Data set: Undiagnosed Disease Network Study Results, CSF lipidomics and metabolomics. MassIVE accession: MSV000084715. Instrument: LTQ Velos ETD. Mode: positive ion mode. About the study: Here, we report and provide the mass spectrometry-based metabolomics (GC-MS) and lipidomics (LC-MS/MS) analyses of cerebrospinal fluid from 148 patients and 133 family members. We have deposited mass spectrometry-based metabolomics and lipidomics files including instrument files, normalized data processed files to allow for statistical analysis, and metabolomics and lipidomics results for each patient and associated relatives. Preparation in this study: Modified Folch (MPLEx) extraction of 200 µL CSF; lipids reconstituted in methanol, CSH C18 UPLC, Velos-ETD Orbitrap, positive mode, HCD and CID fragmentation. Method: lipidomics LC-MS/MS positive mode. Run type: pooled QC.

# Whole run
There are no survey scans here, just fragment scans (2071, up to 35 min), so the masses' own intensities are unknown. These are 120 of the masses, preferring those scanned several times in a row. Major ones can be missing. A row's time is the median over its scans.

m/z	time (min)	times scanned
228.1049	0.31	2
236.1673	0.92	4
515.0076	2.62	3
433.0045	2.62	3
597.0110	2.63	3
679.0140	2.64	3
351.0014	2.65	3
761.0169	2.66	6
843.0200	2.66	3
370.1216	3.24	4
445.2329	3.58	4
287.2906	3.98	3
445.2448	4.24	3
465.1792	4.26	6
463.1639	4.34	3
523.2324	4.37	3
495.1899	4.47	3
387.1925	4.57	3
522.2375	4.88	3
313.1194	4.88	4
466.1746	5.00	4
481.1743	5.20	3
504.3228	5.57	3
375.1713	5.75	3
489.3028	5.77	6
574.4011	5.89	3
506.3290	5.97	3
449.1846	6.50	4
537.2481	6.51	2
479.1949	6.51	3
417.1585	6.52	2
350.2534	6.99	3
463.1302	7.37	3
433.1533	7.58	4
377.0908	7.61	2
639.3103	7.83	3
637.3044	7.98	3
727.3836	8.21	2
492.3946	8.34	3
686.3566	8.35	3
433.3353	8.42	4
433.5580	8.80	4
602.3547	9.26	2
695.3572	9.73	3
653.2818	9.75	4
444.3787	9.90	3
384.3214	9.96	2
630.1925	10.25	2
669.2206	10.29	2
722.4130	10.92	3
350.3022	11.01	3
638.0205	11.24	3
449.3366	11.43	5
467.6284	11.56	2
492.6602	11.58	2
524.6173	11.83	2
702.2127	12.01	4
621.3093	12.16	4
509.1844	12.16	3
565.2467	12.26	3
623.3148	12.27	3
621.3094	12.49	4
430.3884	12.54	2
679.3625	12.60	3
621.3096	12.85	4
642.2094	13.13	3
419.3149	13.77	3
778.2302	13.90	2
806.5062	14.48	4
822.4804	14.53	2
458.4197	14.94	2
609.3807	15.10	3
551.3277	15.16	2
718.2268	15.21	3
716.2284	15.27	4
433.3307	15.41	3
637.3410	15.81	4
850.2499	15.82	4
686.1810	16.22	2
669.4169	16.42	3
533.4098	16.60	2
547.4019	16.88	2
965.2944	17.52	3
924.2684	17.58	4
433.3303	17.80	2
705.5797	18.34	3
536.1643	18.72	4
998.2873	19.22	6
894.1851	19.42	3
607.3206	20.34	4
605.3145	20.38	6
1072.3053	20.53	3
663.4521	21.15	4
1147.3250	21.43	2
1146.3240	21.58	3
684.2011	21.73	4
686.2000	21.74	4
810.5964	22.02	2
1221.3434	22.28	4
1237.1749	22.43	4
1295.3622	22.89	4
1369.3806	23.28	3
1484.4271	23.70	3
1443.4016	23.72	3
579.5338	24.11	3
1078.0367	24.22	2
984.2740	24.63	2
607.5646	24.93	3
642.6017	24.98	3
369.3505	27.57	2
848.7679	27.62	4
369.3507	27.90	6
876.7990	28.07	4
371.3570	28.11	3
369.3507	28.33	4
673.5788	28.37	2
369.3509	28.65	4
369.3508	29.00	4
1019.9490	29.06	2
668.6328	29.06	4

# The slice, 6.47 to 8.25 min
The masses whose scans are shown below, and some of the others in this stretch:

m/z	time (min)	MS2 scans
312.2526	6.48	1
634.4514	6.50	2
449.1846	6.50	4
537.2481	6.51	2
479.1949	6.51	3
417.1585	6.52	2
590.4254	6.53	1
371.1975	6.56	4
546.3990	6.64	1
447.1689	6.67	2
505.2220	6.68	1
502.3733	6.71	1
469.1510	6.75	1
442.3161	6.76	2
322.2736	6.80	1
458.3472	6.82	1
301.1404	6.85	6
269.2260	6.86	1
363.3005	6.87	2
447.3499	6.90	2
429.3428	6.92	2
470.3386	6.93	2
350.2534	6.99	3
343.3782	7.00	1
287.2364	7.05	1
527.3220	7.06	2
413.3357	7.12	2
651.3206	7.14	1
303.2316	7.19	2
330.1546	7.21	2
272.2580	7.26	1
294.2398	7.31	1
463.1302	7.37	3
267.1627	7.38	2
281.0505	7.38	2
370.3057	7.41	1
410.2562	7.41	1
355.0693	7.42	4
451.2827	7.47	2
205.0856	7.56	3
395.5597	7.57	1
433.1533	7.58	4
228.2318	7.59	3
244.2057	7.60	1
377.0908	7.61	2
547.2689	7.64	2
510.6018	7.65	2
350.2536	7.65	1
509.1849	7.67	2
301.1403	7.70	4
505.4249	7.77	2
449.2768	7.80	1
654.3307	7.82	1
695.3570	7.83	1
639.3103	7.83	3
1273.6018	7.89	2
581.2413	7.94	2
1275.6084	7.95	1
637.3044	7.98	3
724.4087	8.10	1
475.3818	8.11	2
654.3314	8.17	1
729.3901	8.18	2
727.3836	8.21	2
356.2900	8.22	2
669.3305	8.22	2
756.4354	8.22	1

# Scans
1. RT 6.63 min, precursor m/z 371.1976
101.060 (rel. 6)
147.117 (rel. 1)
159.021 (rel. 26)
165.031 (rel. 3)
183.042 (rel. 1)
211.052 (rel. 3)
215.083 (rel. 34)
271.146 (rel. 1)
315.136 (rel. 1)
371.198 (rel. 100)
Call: Reads as metal adduct ion. Estimated probability 0.51.

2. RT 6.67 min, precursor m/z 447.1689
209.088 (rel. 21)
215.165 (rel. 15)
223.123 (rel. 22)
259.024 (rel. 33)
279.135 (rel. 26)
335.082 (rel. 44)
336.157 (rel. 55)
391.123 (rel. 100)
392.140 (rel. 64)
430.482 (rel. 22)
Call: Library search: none. Candidate ion formulas, none certain: C21H27N4O5S+, score 0.23.

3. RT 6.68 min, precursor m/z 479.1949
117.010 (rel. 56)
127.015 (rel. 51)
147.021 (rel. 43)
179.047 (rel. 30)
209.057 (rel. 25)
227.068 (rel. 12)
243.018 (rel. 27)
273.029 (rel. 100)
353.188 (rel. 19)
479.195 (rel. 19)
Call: Assigned product ions: 273.029 C7H15O7P2+, 179.047 C6H12O4P+, 147.021 C5H8O3P+, 127.015 C2H8O4P+. Likely formula C21H36O8P2 ([M+H]+, ion C21H37O8P2+). Estimated probability 0.81.
Structure candidates for C21H36O8P2 [M+H]+, most likely first: COP(=O)(OC)OCC1(CO)COP(Oc2ccc(C(C)(C)C)cc2C(C)(C)C)OC1 (in silico) (0.13); other (0.87)

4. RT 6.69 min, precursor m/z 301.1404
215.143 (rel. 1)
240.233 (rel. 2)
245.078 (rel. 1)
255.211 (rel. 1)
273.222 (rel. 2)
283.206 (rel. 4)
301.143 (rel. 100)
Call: Composition C16H22NaO4+; not identified further. This ion alone may not settle the call.

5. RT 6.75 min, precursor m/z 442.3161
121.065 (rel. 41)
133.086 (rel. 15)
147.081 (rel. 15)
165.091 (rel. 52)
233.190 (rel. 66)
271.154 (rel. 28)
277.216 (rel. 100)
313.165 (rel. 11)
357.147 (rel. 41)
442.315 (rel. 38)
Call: Fragments: 277.216 C18H29O2+, 233.190 C16H25O+, 165.091 C10H13O2+, 121.065 C8H9O+. Likely formula C24H40O6 ([M+NH4]+, ion C24H44NO6+). Estimated probability 0.96. Class: Benzene and substituted derivatives.

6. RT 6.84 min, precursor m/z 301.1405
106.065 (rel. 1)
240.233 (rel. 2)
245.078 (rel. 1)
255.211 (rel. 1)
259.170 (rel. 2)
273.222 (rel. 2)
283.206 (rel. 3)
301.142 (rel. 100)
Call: Composition C16H22NaO4+; not identified further. This ion alone may not settle the call.

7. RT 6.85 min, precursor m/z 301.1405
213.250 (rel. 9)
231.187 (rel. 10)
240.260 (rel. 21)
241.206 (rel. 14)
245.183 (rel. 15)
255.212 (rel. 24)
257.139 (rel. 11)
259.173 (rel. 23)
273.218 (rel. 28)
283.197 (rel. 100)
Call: Composition C16H22NaO4+; not identified further. This ion alone may not settle the call.

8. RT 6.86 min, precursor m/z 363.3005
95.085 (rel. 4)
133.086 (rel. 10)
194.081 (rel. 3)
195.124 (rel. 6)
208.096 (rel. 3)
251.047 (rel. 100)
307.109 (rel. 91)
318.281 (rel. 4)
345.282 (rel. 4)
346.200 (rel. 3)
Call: Tentative composition C22H39N2O2+. A better scan would help confirm this. Much of the strong signal is not assigned to this ion.

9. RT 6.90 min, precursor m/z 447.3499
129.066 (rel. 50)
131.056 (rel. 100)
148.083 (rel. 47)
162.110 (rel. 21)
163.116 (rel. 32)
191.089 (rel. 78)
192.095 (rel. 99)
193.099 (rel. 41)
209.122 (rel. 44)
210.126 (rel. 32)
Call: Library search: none. Formula: undetermined. Low-mass fragments fit 129.066 C5H9N2O2+.

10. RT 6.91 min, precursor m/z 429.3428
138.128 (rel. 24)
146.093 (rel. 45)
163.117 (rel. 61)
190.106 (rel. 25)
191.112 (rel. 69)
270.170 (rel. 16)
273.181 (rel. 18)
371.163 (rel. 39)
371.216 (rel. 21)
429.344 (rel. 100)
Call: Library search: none. Formula: undetermined. Low-mass fragments fit 146.093 C5H12N3O2+, 138.128 C9H16N+.

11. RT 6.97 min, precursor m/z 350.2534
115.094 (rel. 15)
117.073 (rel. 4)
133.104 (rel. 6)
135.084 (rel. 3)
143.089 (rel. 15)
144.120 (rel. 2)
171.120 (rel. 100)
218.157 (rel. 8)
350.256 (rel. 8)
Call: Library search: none. Candidate ion formulas, none certain: C18H40NOS2+, score 0.10.

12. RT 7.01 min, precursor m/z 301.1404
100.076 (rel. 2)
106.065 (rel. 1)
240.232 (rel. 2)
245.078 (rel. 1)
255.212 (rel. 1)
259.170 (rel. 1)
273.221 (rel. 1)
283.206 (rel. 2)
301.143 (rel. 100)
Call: Composition C16H22NaO4+; not identified further. This ion alone may not settle the call.

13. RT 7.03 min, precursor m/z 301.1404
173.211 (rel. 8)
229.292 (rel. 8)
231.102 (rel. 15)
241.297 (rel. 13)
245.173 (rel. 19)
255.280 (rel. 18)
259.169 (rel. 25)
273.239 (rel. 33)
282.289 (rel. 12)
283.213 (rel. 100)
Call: Composition C16H22NaO4+; not identified further. This ion alone may not settle the call.

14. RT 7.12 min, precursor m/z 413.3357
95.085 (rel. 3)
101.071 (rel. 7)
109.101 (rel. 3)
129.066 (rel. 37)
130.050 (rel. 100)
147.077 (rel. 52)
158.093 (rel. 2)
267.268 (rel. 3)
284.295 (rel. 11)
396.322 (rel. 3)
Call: Assigned product ions: 284.295 C18H38NO+, 147.077 C5H11N2O3+, 130.050 C5H8NO3+, 129.066 C5H9N2O2+. [M+H]+ of C23H44N2O4; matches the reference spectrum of CCCCCCCCCCCCCCCCCC(=O)NC(CCC(N)=O)C(=O)O. Branching and double-bond position are not determined by this spectrum.

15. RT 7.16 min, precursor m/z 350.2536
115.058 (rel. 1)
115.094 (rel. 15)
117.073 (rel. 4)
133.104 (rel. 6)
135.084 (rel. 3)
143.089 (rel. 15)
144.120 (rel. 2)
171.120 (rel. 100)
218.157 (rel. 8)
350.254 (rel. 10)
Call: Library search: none. Candidate ion formulas, none certain: C18H40NOS2+, score 0.20.

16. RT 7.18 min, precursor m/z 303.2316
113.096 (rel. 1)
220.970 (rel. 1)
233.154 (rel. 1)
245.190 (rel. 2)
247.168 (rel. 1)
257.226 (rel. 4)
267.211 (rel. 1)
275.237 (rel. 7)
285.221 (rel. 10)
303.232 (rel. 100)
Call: Composition C20H31O2+; not identified further. A better scan would help confirm this. Estimated probability 0.91.

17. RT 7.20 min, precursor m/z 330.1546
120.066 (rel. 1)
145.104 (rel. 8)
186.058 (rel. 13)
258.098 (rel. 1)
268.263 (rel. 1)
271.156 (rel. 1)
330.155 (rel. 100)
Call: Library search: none. Candidate ion formulas, none certain: C16H28NO2S2+, score 0.35.

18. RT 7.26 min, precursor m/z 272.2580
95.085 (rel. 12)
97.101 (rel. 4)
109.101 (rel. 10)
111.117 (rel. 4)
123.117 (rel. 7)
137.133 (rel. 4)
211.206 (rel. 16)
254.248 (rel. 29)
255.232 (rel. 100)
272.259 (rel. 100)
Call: Losses: H3N (ammonia) to 255.232, H2O (water) to 254.248. Formula C16H33NO2, ion [M+H]+. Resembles Myristoyl Ethanolamide (CCCCCCCCCCCCCC(=O)NCCO) but not peak for peak; possibly an isomer. Chain isomers are possible. Compound class: Organic nitrogen compounds / Organonitrogen compounds.

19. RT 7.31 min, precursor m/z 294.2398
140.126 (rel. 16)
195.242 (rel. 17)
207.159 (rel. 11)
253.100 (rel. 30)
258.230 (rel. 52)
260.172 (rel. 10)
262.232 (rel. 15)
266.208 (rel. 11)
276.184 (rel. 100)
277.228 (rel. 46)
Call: Appears at about the same time as scan 18, and the two masses fit one molecule, C16H33NO2, as [M+H]+ there and [M+Na]+ here. That would make the ion C16H33NNaO2+.

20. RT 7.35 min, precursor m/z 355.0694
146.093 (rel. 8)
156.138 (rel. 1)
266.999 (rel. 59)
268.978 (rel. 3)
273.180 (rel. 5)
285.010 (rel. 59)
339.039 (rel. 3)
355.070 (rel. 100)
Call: Reads as siloxane background ion. Estimated probability 0.95.

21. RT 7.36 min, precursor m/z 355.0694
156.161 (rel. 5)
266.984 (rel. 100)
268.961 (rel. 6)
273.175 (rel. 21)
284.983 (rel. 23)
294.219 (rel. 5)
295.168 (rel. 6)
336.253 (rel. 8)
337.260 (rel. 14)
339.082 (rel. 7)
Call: Reads as siloxane background ion. A better scan would help confirm this. Estimated probability 0.93.

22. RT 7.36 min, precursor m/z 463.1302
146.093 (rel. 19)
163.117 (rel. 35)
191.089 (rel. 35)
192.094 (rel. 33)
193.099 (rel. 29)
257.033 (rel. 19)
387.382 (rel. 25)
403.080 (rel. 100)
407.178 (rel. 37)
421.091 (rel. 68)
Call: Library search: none. Formula: undetermined. Low-mass fragments fit 146.093 C5H12N3O2+.

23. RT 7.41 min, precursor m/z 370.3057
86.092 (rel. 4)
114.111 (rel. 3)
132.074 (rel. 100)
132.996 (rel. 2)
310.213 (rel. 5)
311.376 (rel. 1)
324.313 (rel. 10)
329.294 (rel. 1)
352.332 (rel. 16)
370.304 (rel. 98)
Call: Composition C20H40N3O3+; not identified further. A better scan would help confirm this. Much of the strong signal is not assigned to this ion.

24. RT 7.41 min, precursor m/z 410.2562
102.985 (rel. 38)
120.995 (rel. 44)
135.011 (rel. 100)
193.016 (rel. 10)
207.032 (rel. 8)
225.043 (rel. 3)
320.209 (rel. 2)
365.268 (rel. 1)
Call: Assigned product ions: 135.011 C4H7O3S+, 120.995 C3H5O3S+. Tentative composition C19H40NO6S+. Estimated probability 0.66.
Structure candidates for C19H36O6S [M+NH4]+, most likely first: CCCCCCCCCCCCOC(=O)CCS(=O)(=O)CCC(=O)OC (in silico) (0.15); other (0.85)

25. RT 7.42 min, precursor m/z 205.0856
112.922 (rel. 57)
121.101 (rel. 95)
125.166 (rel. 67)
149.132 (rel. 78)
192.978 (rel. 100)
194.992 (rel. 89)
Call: Composition C12H13O3+; not identified further. A better scan would help confirm this.

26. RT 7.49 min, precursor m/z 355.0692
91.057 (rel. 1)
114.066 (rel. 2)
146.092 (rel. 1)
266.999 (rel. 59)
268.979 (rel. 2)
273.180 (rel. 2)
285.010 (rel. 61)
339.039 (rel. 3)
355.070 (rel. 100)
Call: Reads as siloxane background ion. Estimated probability 0.95.

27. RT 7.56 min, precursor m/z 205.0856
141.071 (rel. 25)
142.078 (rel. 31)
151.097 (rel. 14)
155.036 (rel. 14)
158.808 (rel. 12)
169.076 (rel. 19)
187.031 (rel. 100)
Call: Tentative composition C12H13O3+. A better scan would help confirm this.

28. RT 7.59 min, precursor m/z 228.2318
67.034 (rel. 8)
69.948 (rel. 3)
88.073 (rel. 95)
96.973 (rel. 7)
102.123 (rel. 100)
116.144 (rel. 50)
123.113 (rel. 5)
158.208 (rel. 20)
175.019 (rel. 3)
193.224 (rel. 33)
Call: Likely formula C14H29NO ([M+H]+, ion C14H30NO+).

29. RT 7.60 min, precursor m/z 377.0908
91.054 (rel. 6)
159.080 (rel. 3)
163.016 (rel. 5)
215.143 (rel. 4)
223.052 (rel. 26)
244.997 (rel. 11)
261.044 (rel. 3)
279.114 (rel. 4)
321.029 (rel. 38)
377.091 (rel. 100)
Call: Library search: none. Candidate ion formulas, none certain: C15H23O7P2+, score 0.20. Neutral losses: C4H8 to 321.029. Low-mass fragments fit 91.054 C7H7+. Possible markers: 91.054 (benzyl or tropylium).

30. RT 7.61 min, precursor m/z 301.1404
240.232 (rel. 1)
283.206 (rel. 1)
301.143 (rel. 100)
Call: Composition C16H22NaO4+; not identified further. This ion alone may not settle the call.

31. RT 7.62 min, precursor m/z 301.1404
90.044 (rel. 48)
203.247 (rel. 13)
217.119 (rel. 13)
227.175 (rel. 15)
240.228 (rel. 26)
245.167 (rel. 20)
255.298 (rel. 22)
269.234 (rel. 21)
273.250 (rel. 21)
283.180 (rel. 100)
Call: Composition C16H22NaO4+; not identified further. This ion alone may not settle the call.

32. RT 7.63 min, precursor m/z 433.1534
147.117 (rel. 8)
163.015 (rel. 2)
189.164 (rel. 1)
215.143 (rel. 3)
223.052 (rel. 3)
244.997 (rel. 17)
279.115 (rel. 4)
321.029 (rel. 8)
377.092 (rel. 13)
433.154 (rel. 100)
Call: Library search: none. Candidate ion formulas, none certain: C24H27NaO4P+, score 0.11. Neutral losses: C4H8 to 377.092. Low-mass fragments fit 147.117 C11H15+.

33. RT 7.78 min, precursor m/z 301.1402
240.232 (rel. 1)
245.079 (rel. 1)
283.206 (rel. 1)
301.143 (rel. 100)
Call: Composition C16H22NaO4+; not identified further. This ion alone may not settle the call.

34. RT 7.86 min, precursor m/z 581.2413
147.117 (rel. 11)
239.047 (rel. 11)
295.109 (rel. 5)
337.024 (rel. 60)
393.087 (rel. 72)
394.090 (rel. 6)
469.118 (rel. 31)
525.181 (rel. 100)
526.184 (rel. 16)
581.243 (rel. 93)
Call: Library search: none. Formula: undetermined. Neutral losses: C4H8 to 525.181. Low-mass fragments fit 147.117 C11H15+.

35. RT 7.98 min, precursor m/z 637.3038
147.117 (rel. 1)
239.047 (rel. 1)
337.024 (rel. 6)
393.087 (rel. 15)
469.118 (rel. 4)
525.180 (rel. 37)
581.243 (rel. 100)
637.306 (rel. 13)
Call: Tentative composition C33H51O8P2+. This ion alone may not settle the call. Estimated probability 0.73.

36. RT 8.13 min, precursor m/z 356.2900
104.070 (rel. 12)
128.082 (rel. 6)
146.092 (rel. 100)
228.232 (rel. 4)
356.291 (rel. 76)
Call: Fragments: 146.092 C5H12N3O2+, 128.082 C5H10N3O+, 104.070 C4H10NO2+. Likely formula C19H37N3O3 ([M+H]+, ion C19H38N3O3+). Estimated probability 0.98.
Structure candidates for C19H37N3O3 [M+H]+, most likely first: CCCCCCCCCCCCCC(=O)NC(=N)N(C)CC(=O)OC (in silico) (0.15); other (0.85)

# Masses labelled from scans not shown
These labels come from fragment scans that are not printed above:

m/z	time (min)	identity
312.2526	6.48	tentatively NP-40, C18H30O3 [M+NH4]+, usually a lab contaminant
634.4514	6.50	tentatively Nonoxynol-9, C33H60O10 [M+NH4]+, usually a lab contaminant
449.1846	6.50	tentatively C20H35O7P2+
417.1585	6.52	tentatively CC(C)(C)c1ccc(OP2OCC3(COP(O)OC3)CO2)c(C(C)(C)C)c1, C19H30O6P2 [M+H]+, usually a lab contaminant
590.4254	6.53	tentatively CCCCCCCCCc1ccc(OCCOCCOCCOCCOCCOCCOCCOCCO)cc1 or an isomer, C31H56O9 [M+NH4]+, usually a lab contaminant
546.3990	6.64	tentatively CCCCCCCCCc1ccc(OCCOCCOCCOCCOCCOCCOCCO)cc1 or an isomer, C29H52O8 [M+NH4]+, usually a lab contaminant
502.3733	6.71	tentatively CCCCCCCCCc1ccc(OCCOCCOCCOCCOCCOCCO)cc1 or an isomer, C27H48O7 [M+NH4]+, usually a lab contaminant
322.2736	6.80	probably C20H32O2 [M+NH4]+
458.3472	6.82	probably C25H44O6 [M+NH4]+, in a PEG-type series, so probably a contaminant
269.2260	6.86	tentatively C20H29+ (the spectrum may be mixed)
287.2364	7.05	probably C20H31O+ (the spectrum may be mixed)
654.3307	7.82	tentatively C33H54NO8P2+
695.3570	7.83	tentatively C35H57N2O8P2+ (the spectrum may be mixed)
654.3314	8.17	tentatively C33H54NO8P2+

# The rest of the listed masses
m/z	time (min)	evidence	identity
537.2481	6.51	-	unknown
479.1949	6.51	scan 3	probably C21H36O8P2 [M+H]+
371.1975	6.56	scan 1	probably a metal adduct ion
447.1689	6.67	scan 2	unknown
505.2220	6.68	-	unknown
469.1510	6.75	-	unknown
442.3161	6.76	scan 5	probably C24H40O6 [M+NH4]+
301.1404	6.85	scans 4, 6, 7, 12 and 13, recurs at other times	probably C16H22NaO4+ (perhaps background, or a peak's tail)
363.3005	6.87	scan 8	tentatively C22H39N2O2+ (the spectrum may be mixed)
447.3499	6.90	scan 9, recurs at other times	unknown (perhaps background, or a peak's tail)
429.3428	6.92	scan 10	unknown
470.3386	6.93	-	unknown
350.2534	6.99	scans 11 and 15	unknown
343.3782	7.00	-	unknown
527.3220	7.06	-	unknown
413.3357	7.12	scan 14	putatively CCCCCCCCCCCCCCCCCC(=O)NC(CCC(N)=O)C(=O)O or an isomer, C23H44N2O4 [M+H]+
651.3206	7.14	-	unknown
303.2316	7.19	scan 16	probably C20H31O2+
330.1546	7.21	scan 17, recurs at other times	unknown (perhaps background, or a peak's tail)
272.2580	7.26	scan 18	tentatively Myristoyl Ethanolamide or an isomer, C16H33NO2 [M+H]+
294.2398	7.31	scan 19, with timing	probably [M+Na]+ of the molecule that gives 272.2580 (tentatively Myristoyl Ethanolamide or an isomer)
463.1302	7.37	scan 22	unknown
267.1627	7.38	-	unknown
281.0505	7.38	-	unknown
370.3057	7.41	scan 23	probably C20H40N3O3+ (the spectrum may be mixed)
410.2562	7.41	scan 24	tentatively C19H40NO6S+
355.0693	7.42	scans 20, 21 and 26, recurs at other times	probably a siloxane background ion (perhaps background, or a peak's tail)
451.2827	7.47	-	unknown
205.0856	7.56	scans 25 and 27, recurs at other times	probably C12H13O3+ (perhaps background, or a peak's tail)
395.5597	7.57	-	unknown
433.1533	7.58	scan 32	unknown
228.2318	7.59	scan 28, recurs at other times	probably C14H29NO [M+H]+ (perhaps background, or a peak's tail)
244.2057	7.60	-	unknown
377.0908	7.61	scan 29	unknown
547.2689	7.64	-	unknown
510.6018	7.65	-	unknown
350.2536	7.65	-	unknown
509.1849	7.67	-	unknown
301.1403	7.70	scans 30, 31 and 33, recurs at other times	probably C16H22NaO4+ (perhaps background, or a peak's tail)
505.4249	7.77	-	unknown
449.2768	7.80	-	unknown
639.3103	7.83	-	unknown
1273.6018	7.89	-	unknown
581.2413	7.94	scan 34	unknown
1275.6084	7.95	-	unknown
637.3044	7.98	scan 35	tentatively C33H51O8P2+
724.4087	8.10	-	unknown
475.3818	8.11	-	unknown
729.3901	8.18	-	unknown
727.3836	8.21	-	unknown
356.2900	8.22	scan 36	probably C19H37N3O3 [M+H]+
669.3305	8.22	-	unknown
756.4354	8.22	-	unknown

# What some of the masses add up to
- At 7.26 min, 2 masses probably come from one molecule, tentatively Myristoyl Ethanolamide or an isomer (C16H33NO2): 272.2580 [M+H]+ and 294.2398 [M+Na]+.